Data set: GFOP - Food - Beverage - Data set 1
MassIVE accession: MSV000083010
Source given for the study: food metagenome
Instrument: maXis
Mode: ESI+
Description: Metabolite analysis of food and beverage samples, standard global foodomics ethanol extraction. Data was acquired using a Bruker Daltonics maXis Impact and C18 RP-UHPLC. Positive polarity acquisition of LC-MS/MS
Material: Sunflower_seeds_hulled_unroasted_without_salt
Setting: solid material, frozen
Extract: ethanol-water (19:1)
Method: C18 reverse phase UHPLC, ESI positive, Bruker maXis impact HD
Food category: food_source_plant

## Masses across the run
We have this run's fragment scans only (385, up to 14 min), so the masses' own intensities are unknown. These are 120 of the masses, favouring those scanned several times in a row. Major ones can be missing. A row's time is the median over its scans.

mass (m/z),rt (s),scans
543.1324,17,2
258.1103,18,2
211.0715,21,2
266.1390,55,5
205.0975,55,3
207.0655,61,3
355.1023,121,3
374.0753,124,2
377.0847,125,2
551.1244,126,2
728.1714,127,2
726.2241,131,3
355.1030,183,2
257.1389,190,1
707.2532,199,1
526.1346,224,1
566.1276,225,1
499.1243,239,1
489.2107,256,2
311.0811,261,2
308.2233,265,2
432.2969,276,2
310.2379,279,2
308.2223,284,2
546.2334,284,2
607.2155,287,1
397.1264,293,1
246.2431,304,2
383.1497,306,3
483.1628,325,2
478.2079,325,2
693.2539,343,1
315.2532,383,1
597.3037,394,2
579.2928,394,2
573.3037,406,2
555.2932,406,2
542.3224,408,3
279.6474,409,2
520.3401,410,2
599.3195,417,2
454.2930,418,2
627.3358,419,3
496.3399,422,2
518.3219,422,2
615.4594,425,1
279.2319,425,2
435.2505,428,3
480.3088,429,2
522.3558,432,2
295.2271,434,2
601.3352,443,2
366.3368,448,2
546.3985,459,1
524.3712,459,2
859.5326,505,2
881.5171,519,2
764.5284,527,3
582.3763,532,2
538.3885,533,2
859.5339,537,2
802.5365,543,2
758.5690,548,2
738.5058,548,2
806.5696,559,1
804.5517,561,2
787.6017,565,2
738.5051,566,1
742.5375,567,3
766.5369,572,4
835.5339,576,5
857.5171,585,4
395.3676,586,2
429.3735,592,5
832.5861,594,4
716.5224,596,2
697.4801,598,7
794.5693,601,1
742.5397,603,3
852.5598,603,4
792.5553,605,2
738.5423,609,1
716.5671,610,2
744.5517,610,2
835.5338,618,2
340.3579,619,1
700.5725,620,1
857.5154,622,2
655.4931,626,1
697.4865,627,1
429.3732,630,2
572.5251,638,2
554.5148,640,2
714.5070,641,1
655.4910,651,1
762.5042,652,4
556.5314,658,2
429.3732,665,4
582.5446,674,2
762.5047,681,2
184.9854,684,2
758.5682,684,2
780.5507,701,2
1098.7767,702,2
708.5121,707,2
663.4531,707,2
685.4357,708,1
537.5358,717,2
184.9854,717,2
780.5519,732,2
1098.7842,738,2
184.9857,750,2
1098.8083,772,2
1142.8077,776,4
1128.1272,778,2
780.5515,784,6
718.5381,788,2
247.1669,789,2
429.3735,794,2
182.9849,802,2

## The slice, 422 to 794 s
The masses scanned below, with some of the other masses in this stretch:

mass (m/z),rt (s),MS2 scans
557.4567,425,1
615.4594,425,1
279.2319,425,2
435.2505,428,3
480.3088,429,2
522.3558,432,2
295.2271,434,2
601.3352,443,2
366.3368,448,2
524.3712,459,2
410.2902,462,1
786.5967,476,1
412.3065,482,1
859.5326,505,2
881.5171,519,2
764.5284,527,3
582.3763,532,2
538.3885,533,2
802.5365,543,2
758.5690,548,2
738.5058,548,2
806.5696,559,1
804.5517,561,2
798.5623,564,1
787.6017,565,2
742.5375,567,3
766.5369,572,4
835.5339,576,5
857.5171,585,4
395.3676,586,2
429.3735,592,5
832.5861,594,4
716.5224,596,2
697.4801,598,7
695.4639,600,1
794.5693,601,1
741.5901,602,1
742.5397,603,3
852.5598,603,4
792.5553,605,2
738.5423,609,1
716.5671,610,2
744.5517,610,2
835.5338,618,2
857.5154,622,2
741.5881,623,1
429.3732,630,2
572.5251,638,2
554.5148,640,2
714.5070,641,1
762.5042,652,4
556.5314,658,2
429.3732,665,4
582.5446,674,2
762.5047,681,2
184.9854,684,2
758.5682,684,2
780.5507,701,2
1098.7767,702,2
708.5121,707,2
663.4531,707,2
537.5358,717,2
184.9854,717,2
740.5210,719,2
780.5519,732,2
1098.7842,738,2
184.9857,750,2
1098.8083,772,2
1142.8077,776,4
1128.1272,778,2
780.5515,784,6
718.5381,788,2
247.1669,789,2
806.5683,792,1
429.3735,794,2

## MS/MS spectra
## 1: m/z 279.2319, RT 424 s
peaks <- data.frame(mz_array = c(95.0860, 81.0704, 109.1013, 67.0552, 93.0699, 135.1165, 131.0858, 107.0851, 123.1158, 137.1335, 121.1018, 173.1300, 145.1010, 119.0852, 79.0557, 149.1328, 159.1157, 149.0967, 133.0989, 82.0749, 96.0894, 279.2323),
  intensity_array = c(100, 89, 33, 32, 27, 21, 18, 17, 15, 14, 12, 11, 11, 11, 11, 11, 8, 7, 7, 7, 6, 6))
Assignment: Likely the lipid FA 18:3 (C18H30O2, [M+H]+).
Assigned peaks:
m/z 279.2323 C18H31O2+ precursor
m/z 149.1328 C11H17+ loss of C7H14O2
m/z 149.0967 C10H13O+ loss of C8H18O
m/z 145.1010 C11H13+
m/z 137.1335 C10H17+ loss of C8H14O2
m/z 135.1165 C10H15+ loss of C8H16O2
m/z 131.0858 C10H11+
m/z 121.1018 C9H13+ loss of C9H18O2
m/z 119.0852 C9H11+ loss of C9H20O2
m/z 109.1013 C8H13+ loss of C10H18O2
m/z 107.0851 C8H11+ loss of C10H20O2
m/z 95.0860 C7H11+ loss of C11H20O2
m/z 93.0699 C7H9+ loss of C11H22O2
m/z 81.0704 C6H9+ loss of C12H22O2
m/z 67.0552 C5H7+

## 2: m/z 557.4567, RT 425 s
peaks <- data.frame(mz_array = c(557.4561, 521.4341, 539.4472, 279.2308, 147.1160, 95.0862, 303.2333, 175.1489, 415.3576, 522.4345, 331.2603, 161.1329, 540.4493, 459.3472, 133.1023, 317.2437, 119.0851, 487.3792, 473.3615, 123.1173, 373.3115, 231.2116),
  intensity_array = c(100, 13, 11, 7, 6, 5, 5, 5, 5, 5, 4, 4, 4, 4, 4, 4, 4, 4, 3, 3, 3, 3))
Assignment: Elutes with scan 1, and together they fit one molecule, C18H30O2, as [M+H]+ there and [2M+H]+ here. The ion is then C36H61O4+.
Assigned peaks:
m/z 557.4561 C36H61O4+ precursor
m/z 539.4472 C36H59O3+ loss of H2O
m/z 521.4341 C36H57O2+ loss of 2 H2O
m/z 487.3792 C31H51O4+ loss of C5H10
m/z 473.3615 C30H49O4+ loss of C6H12
m/z 459.3472 C29H47O4+ loss of C7H14
m/z 415.3576 C28H47O2+ loss of C8H14O2
m/z 373.3115 C25H41O2+ loss of C11H20O2
m/z 303.2333 C20H31O2+
m/z 231.2116 C17H27+
m/z 175.1489 C13H19+
m/z 161.1329 C12H17+
m/z 147.1160 C11H15+
m/z 123.1173 C9H15+
m/z 119.0851 C9H11+
m/z 95.0862 C7H11+

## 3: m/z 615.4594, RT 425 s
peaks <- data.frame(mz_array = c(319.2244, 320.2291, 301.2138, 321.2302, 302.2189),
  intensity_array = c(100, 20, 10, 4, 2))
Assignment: The ion is C36H64NaO6+. Likely class: Fatty Acyls.
Assigned peaks:
m/z 319.2244 C18H32NaO3+
m/z 301.2138 C18H30NaO2+

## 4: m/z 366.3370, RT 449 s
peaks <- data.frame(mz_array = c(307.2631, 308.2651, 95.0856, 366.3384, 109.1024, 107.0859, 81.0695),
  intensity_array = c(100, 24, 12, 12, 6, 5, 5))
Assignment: C23H44NO2+; most likely C23H44NO2 as [M]+. No structure assigned.
Assigned peaks:
m/z 366.3384 C23H44NO2+ precursor
m/z 307.2631 C20H35O2+ loss of C3H9N
m/z 107.0859 C8H11+
m/z 95.0856 C7H11+
m/z 81.0695 C6H9+

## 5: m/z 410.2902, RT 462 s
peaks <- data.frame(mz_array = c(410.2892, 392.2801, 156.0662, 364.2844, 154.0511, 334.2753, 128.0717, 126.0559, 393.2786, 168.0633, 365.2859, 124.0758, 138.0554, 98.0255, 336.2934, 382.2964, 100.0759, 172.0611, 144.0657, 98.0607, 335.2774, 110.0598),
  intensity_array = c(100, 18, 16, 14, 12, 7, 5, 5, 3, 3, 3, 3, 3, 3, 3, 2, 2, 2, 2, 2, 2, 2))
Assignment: The ion is C23H40NO5+.
Assigned peaks:
m/z 410.2892 C23H40NO5+ precursor
m/z 392.2801 C23H38NO4+ loss of H2O
m/z 382.2964 C22H40NO4+ loss of CO
m/z 364.2844 C22H38NO3+ loss of CH2O2
m/z 334.2753 C21H36NO2+ loss of C2H4O3
m/z 172.0611 C7H10NO4+
m/z 156.0662 C7H10NO3+
m/z 144.0657 C6H10NO3+
m/z 138.0554 C7H8NO2+
m/z 126.0559 C6H8NO2+
m/z 124.0758 C7H10NO+
m/z 110.0598 C6H8NO+
m/z 100.0759 C5H10NO+
m/z 98.0607 C5H8NO+

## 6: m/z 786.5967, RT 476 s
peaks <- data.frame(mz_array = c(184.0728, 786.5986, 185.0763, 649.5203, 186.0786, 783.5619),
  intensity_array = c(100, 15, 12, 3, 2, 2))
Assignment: The ion is C44H85NO8P+. Likely class: Glycerophospholipids.
Assigned peaks:
m/z 786.5986 C44H85NO8P+ precursor
m/z 184.0728 C5H15NO4P+

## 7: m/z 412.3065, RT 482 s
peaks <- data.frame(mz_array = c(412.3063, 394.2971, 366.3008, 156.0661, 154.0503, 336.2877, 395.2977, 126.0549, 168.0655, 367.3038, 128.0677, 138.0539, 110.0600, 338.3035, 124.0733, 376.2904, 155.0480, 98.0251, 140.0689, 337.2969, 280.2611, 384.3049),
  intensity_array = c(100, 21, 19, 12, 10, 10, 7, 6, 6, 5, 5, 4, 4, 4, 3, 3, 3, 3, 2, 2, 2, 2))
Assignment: The ion is C23H42NO5+.
Assigned peaks:
m/z 412.3063 C23H42NO5+ precursor
m/z 394.2971 C23H40NO4+ loss of H2O
m/z 366.3008 C22H40NO3+ loss of CH2O2
m/z 168.0655 C8H10NO3+
m/z 156.0661 C7H10NO3+
m/z 154.0503 C7H8NO3+
m/z 126.0549 C6H8NO2+
m/z 110.0600 C6H8NO+

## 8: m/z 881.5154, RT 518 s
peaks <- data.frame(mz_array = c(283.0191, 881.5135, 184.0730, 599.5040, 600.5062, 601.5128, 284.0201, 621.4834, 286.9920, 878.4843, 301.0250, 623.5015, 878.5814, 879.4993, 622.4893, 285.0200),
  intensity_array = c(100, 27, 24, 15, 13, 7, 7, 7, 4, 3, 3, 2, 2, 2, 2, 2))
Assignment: C45H79NaO13P+; most likely C45H79O13P as [M+Na]+. No structure assigned. Likely class: Glycerophospholipids.
Assigned peaks:
m/z 881.5135 C45H79NaO13P+ precursor
m/z 599.5040 C39H67O4+
m/z 286.9920 C8H9NaO8P+
m/z 283.0191 C6H13NaO9P+

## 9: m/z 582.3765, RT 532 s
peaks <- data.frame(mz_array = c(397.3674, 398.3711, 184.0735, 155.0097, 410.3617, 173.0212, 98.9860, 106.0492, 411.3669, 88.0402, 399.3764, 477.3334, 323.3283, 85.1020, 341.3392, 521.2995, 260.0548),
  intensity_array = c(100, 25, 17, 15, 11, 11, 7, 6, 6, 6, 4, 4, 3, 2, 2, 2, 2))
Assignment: A weak lead: LPS 22:0, C28H56NO9P, [M+H]+.
Assigned peaks:
m/z 477.3334 C25H50O6P+ loss of C3H7NO3
m/z 410.3617 C25H48NO3+ loss of C3H9O6P
m/z 397.3674 C25H49O3+ loss of C3H8NO6P
m/z 184.0735 C5H15NO4P+
m/z 173.0212 C3H10O6P+
m/z 155.0097 C3H8O5P+
m/z 106.0492 C3H8NO3+
m/z 88.0402 C3H6NO2+

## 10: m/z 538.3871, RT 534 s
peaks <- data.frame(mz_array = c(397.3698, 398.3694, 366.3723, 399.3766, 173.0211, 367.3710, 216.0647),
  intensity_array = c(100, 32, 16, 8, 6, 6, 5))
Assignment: Level 3: LPE 22:0 | C27H56NO7P | [M+H]+.
Assigned peaks:
m/z 366.3723 C24H48NO+ loss of C3H9O6P
m/z 173.0211 C3H10O6P+

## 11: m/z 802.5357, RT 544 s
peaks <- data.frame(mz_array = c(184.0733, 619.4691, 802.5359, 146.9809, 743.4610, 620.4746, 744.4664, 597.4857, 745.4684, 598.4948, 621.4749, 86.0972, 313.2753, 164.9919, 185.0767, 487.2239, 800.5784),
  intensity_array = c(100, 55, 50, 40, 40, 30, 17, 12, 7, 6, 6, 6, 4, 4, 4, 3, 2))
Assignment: The ion is C44H78NNaO8P+.
Assigned peaks:
m/z 802.5359 C44H78NNaO8P+ precursor
m/z 743.4610 C41H69NaO8P+ loss of C3H9N
m/z 146.9809 C2H5NaO4P+
m/z 86.0972 C5H12N+

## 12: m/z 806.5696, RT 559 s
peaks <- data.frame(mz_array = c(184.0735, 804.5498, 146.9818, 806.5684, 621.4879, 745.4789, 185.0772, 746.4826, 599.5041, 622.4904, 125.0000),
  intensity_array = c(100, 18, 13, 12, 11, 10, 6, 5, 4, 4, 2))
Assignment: C46H81NO8P+; most likely C46H80NO8P as [M+H]+. No structure assigned.
Assigned peaks:
m/z 806.5684 C46H81NO8P+ precursor
m/z 599.5041 C39H67O4+
m/z 184.0735 C5H15NO4P+

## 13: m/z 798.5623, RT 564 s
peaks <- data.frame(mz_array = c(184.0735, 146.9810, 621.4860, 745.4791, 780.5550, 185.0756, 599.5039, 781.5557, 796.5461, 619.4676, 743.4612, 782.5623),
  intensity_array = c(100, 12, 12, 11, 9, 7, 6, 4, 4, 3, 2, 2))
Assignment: Lipid PC 36:4;O (C44H80NO9P, [M+H]+); chains and positions are not fixed.
Assigned peaks:
m/z 780.5550 C44H79NO8P+ loss of H2O
m/z 599.5039 C39H67O4+ loss of C5H14NO5P
m/z 184.0735 C5H15NO4P+
m/z 146.9810 C3HNO6+•

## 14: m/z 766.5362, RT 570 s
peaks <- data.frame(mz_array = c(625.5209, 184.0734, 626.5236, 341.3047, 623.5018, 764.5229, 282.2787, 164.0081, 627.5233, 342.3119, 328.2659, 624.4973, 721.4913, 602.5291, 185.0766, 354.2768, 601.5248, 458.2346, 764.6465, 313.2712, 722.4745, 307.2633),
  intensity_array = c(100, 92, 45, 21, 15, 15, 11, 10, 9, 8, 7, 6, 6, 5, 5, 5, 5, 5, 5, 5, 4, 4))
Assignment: The ion is C43H77NO8P+.
Assigned peaks:
m/z 722.4745 C40H69NO8P+ loss of C3H8
m/z 625.5209 C41H69O4+ loss of C2H8NO4P
m/z 354.2768 C17H41NO4P+
m/z 341.3047 C21H41O3+
m/z 282.2787 C18H36NO+
m/z 184.0734 C5H15NO4P+

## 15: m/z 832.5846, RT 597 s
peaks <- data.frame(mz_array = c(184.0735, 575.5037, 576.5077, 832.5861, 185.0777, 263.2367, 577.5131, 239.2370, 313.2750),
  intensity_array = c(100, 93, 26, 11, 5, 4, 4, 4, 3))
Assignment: Fragments are those of a phosphatidylcholine. Mass fits PC 40:7, C48H82NO8P, as [M+H]+. Sum composition; the individual chains are not resolved.
Assigned peaks:
m/z 832.5861 C48H83NO8P+ precursor
m/z 575.5037 C37H67O4+
m/z 263.2367 C18H31O+
m/z 184.0735 C5H15NO4P+

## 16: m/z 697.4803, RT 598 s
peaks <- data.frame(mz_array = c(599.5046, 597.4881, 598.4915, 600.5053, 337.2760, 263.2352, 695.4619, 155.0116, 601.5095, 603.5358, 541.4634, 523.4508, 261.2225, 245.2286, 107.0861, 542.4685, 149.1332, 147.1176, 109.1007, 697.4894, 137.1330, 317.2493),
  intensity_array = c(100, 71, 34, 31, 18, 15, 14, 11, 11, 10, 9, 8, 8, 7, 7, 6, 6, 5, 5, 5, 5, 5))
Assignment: C39H70O8P+; most likely C39H69O8P as [M+H]+. No structure assigned. Likely class: Glycerophospholipids.
Assigned peaks:
m/z 599.5046 C39H67O4+ loss of H3PO4
m/z 597.4881 C39H65O4+
m/z 541.4634 C36H61O3+ loss of C3H9O5P
m/z 261.2225 C18H29O+
m/z 149.1332 C11H17+
m/z 147.1176 C11H15+
m/z 137.1330 C10H17+
m/z 109.1007 C8H13+
m/z 107.0861 C8H11+

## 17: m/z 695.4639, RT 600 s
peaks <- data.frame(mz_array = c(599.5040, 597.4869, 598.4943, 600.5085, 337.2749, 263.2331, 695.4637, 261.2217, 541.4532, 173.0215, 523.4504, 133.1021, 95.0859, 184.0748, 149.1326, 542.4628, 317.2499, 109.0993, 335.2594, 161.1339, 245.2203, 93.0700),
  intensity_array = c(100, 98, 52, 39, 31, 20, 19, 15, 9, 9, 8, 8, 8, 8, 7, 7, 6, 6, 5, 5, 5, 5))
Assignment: C39H68O8P+; most likely C39H67O8P as [M+H]+. No structure assigned. Likely class: Glycerophospholipids.
Assigned peaks:
m/z 695.4637 C39H68O8P+ precursor
m/z 599.5040 C39H67O4+ loss of HO4P
m/z 598.4943 C39H66O4+•
m/z 597.4869 C39H65O4+ loss of H3PO4
m/z 337.2749 C21H37O3+
m/z 335.2594 C21H35O3+
m/z 261.2217 C18H29O+
m/z 173.0215 C3H10O6P+
m/z 149.1326 C11H17+
m/z 133.1021 C10H13+
m/z 95.0859 C7H11+
m/z 93.0700 C7H9+

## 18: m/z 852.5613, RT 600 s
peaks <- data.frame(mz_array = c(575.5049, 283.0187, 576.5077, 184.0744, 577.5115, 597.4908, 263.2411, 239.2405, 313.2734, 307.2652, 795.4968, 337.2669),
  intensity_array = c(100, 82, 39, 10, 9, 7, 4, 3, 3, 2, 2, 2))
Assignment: Ion formula probably C43H83NO13P+.

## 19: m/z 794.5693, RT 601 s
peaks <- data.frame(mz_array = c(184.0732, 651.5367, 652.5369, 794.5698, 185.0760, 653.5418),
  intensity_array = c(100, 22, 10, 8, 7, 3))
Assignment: The ion is C45H81NO8P+. Likely class: Glycerophospholipids.
Assigned peaks:
m/z 794.5698 C45H81NO8P+ precursor
m/z 651.5367 C43H71O4+
m/z 184.0732 C5H15NO4P+

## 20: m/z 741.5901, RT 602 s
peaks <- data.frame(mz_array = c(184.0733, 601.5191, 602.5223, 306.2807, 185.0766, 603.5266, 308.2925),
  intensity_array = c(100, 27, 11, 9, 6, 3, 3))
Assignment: Level 4: C42H82N2O6P+.
Assigned peaks:
m/z 306.2807 C20H36NO+
m/z 184.0733 C5H15NO4P+

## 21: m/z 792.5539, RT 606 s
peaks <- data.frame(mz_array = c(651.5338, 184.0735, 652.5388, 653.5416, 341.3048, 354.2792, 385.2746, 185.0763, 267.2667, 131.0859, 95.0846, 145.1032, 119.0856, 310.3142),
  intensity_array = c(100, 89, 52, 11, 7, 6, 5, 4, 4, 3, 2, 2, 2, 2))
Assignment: The ion is C45H79NO8P+.

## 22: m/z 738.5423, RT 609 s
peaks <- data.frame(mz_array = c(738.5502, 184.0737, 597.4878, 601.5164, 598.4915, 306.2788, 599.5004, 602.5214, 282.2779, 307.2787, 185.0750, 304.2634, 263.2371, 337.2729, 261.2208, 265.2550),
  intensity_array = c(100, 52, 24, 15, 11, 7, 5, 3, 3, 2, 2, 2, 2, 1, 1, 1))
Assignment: Level 3: PC O-34:5 | C42H76NO7P | [M+H]+.
Assigned peaks:
m/z 738.5502 C42H77NO7P+ precursor
m/z 306.2788 C20H36NO+
m/z 184.0737 C5H15NO4P+

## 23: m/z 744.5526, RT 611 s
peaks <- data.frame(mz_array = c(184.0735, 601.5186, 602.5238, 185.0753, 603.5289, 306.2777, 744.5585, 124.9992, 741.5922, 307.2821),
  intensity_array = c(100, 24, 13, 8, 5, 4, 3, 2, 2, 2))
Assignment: The ion is C41H79NO8P+. Likely class: Glycerophospholipids.
Assigned peaks:
m/z 744.5585 C41H79NO8P+ precursor
m/z 601.5186 C39H69O4+
m/z 184.0735 C5H15NO4P+

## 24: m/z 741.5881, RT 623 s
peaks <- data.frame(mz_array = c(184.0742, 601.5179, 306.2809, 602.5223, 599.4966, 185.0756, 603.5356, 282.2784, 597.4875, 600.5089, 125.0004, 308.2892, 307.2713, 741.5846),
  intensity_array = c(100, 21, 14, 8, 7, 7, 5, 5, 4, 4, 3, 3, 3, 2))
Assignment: Level 4: C42H82N2O6P+.
Assigned peaks:
m/z 741.5846 C42H82N2O6P+ precursor
m/z 282.2784 C18H36NO+
m/z 184.0742 C5H15NO4P+

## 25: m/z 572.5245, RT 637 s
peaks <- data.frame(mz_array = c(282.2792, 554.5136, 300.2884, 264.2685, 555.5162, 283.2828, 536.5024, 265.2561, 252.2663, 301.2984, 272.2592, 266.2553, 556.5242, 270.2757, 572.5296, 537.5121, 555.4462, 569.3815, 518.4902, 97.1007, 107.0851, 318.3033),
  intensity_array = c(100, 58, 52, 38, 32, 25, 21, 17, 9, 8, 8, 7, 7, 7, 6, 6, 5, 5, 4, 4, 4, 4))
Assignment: C34H70NO5+; most likely C34H69NO5 as [M+H]+. No structure assigned.
Assigned peaks:
m/z 572.5296 C34H70NO5+ precursor
m/z 554.5136 C34H68NO4+ loss of H2O
m/z 536.5024 C34H66NO3+ loss of 2 H2O
m/z 282.2792 C18H36NO+
m/z 272.2592 C16H34NO2+
m/z 264.2685 C18H34N+
m/z 97.1007 C7H13+

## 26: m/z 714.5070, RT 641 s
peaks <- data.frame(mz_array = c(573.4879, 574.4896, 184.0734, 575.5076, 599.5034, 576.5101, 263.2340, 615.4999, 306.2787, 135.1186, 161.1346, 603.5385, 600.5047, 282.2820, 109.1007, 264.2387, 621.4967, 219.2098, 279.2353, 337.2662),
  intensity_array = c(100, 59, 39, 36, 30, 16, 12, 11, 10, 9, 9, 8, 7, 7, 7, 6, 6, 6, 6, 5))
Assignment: The ion is C39H73NO8P+. Likely class: Glycerophospholipids.
Assigned peaks:
m/z 615.4999 C39H67O5+
m/z 573.4879 C37H65O4+ loss of C2H8NO4P
m/z 306.2787 C20H36NO+
m/z 184.0734 C5H15NO4P+
m/z 109.1007 C8H13+

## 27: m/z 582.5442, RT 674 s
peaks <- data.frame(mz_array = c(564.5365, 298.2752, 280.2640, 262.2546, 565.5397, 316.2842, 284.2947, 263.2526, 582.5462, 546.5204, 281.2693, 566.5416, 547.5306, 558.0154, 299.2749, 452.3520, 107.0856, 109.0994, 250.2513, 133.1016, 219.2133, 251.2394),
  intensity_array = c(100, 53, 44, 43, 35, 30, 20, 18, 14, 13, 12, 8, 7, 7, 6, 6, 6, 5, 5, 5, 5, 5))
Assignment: C36H72NO4+; most likely C36H71NO4 as [M+H]+. No structure assigned.
Assigned peaks:
m/z 582.5462 C36H72NO4+ precursor
m/z 564.5365 C36H70NO3+ loss of H2O
m/z 316.2842 C18H38NO3+
m/z 298.2752 C18H36NO2+
m/z 284.2947 C18H38NO+
m/z 280.2640 C18H34NO+
m/z 133.1016 C10H13+
m/z 107.0856 C8H11+

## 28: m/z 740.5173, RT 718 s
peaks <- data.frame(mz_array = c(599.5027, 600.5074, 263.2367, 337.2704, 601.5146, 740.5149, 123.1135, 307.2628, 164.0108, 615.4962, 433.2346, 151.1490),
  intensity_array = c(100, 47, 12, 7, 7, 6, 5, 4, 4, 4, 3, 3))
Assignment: A weak lead: PE 34:1, C39H76NO8P, [M+Na]+. This ion alone may not settle the call.
Assigned peaks:
m/z 740.5149 C39H76NNaO8P+ precursor
m/z 599.5027 C37H68NaO4+ loss of C2H8NO4P
m/z 337.2704 C19H38NaO3+
m/z 307.2628 C20H35O2+
m/z 263.2367 C18H31O+

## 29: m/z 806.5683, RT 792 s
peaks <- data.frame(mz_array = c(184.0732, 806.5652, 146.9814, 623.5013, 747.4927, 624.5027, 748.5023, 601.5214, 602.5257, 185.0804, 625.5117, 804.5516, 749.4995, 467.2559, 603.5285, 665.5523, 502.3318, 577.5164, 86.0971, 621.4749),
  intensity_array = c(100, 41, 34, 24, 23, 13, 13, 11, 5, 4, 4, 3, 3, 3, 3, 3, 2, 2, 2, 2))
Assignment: C46H81NO8P+; most likely C46H80NO8P as [M+H]+. No structure assigned. Likely class: Glycerophospholipids.
Assigned peaks:
m/z 806.5652 C46H81NO8P+ precursor
m/z 748.5023 C43H73O8P+•
m/z 623.5013 C34H72O7P+ loss of C12H9NO
m/z 601.5214 C39H69O4+
m/z 184.0732 C5H15NO4P+

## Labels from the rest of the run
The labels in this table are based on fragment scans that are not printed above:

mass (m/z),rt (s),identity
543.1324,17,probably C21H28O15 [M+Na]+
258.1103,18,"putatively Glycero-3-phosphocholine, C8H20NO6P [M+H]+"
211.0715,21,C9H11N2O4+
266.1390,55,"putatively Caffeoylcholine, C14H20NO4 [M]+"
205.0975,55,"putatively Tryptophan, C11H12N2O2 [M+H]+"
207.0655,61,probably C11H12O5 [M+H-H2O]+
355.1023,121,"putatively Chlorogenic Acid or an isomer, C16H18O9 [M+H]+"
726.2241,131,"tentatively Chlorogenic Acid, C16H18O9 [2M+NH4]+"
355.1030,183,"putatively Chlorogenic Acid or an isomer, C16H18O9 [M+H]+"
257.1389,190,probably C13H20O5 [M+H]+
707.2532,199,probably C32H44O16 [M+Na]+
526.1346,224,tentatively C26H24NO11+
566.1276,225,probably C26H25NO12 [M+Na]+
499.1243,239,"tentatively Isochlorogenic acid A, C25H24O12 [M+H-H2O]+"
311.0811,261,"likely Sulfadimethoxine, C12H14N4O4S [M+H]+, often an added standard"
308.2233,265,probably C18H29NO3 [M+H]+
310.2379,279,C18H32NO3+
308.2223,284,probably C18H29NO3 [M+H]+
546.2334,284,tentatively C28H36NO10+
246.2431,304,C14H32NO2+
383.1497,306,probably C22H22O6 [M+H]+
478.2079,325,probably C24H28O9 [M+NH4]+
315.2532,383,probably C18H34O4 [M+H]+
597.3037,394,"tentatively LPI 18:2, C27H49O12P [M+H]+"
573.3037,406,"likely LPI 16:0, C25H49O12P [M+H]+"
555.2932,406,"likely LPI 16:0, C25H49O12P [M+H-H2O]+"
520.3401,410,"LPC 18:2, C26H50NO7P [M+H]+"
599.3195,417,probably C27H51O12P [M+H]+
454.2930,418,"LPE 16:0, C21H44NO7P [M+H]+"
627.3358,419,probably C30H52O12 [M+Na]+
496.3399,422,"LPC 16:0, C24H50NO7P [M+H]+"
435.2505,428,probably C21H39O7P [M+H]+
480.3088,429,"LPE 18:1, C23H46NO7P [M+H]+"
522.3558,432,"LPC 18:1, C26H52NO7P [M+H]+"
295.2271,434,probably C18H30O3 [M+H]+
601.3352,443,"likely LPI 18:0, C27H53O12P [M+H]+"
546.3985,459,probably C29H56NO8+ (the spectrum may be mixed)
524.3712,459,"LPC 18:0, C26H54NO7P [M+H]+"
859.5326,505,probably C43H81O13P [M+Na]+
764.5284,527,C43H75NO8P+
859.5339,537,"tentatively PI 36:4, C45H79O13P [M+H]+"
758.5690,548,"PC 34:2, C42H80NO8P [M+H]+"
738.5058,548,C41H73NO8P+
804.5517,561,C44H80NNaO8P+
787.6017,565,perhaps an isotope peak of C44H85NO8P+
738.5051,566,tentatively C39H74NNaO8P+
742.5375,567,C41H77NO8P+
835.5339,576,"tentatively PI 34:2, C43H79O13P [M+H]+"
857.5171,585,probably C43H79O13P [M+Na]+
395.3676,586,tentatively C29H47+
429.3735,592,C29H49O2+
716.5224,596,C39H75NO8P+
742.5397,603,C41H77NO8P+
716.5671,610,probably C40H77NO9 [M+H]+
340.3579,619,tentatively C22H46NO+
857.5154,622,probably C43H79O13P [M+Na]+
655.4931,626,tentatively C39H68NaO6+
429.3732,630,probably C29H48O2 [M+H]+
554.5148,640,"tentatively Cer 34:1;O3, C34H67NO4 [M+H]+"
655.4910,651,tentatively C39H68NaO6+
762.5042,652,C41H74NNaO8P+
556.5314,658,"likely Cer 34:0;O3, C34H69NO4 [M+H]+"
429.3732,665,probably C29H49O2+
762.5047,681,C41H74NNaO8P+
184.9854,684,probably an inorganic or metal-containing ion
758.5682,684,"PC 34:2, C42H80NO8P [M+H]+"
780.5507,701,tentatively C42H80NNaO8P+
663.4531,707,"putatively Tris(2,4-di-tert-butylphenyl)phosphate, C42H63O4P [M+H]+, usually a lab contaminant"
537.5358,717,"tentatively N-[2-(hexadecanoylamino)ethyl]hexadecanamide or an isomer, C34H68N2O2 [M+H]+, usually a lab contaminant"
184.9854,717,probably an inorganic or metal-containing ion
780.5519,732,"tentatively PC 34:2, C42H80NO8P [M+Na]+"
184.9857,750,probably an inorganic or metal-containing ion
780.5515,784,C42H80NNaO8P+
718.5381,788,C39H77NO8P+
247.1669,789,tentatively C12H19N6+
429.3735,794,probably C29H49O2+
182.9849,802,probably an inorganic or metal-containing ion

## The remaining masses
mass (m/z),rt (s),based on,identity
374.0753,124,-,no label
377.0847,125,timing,probably [M+Na]+ of the molecule that gives 355.1023 (putatively Chlorogenic Acid or an isomer)
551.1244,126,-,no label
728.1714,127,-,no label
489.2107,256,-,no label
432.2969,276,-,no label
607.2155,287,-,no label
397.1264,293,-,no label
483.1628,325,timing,probably [M+Na]+ of the molecule that gives 478.2079 (C24H28O9)
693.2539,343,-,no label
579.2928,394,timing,probably [M+H-H2O]+ of the molecule that gives 597.3037 (tentatively LPI 18:2)
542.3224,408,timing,probably [M+Na]+ of the molecule that gives 520.3401 (LPC 18:2)
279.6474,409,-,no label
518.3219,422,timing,probably [M+Na]+ of the molecule that gives 496.3399 (LPC 16:0)
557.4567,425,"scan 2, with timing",probably [2M+H]+ of the molecule that gives 279.2319 (likely FA 18:3)
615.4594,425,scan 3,C36H64NaO6+
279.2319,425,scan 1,"likely FA 18:3, C18H30O2 [M+H]+"
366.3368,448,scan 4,probably C23H44NO2 [M]+
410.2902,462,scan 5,C23H40NO5+
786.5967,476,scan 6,C44H85NO8P+
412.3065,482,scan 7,C23H42NO5+
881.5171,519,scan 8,probably C45H79O13P [M+Na]+
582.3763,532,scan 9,"tentatively LPS 22:0, C28H56NO9P [M+H]+"
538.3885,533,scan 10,"LPE 22:0, C27H56NO7P [M+H]+"
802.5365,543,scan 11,C44H78NNaO8P+
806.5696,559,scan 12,probably C46H80NO8P [M+H]+
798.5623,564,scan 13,"PC 36:4;O, C44H80NO9P [M+H]+"
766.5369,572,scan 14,C43H77NO8P+
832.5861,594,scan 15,"PC 40:7, C48H82NO8P [M+H]+"
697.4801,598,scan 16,probably C39H69O8P [M+H]+
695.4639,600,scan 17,probably C39H67O8P [M+H]+
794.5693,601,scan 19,C45H81NO8P+
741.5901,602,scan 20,C42H82N2O6P+
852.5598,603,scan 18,tentatively C43H83NO13P+
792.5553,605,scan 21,probably C45H79NO8P+
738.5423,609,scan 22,"PC O-34:5, C42H76NO7P [M+H]+"
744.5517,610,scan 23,C41H79NO8P+
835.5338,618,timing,probably [M+H]+ of the molecule that gives 857.5154 (C43H79O13P)
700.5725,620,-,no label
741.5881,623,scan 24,C42H82N2O6P+
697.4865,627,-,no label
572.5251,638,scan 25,probably C34H69NO5 [M+H]+
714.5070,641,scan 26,C39H73NO8P+
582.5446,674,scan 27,probably C36H71NO4 [M+H]+
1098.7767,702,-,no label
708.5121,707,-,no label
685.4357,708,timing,"probably [M+Na]+ of the molecule that gives 663.4531 (putatively Tris(2,4-di-tert-butylphenyl)phosphate), usually a lab contaminant"
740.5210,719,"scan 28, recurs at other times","tentatively PE 34:1, C39H76NO8P [M+Na]+ (perhaps background, or a peak's tail)"
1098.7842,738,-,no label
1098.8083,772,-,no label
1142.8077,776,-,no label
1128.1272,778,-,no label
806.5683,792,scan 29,probably C46H80NO8P [M+H]+

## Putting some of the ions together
- At 121 s, 2 masses probably come from one molecule, putatively Chlorogenic Acid or an isomer (C16H18O9): 355.1023 [M+H]+ and 377.0847 [M+Na]+.
- At 325 s, 2 masses probably come from one molecule, C24H28O9: 478.2079 [M+NH4]+ and 483.1628 [M+Na]+.
- At 394 s, 2 masses probably come from one molecule, tentatively LPI 18:2 (C27H49O12P): 597.3037 [M+H]+ and 579.2928 [M+H-H2O]+.
- At 410 s, 2 masses probably come from one molecule, LPC 18:2 (C26H50NO7P): 520.3401 [M+H]+ and 542.3224 [M+Na]+.
- At 422 s, 2 masses probably come from one molecule, LPC 16:0 (C24H50NO7P): 496.3399 [M+H]+ and 518.3219 [M+Na]+.
- At 425 s, 2 masses probably come from one molecule, likely FA 18:3 (C18H30O2): 279.2319 [M+H]+ and 557.4567 [2M+H]+.
- At 622 s, 2 masses probably come from one molecule, C43H79O13P: 857.5154 [M+Na]+ and 835.5338 [M+H]+.
- At 707 s, 2 masses probably come from one molecule, putatively Tris(2,4-di-tert-butylphenyl)phosphate (C42H63O4P), usually a lab contaminant: 663.4531 [M+H]+ and 685.4357 [M+Na]+.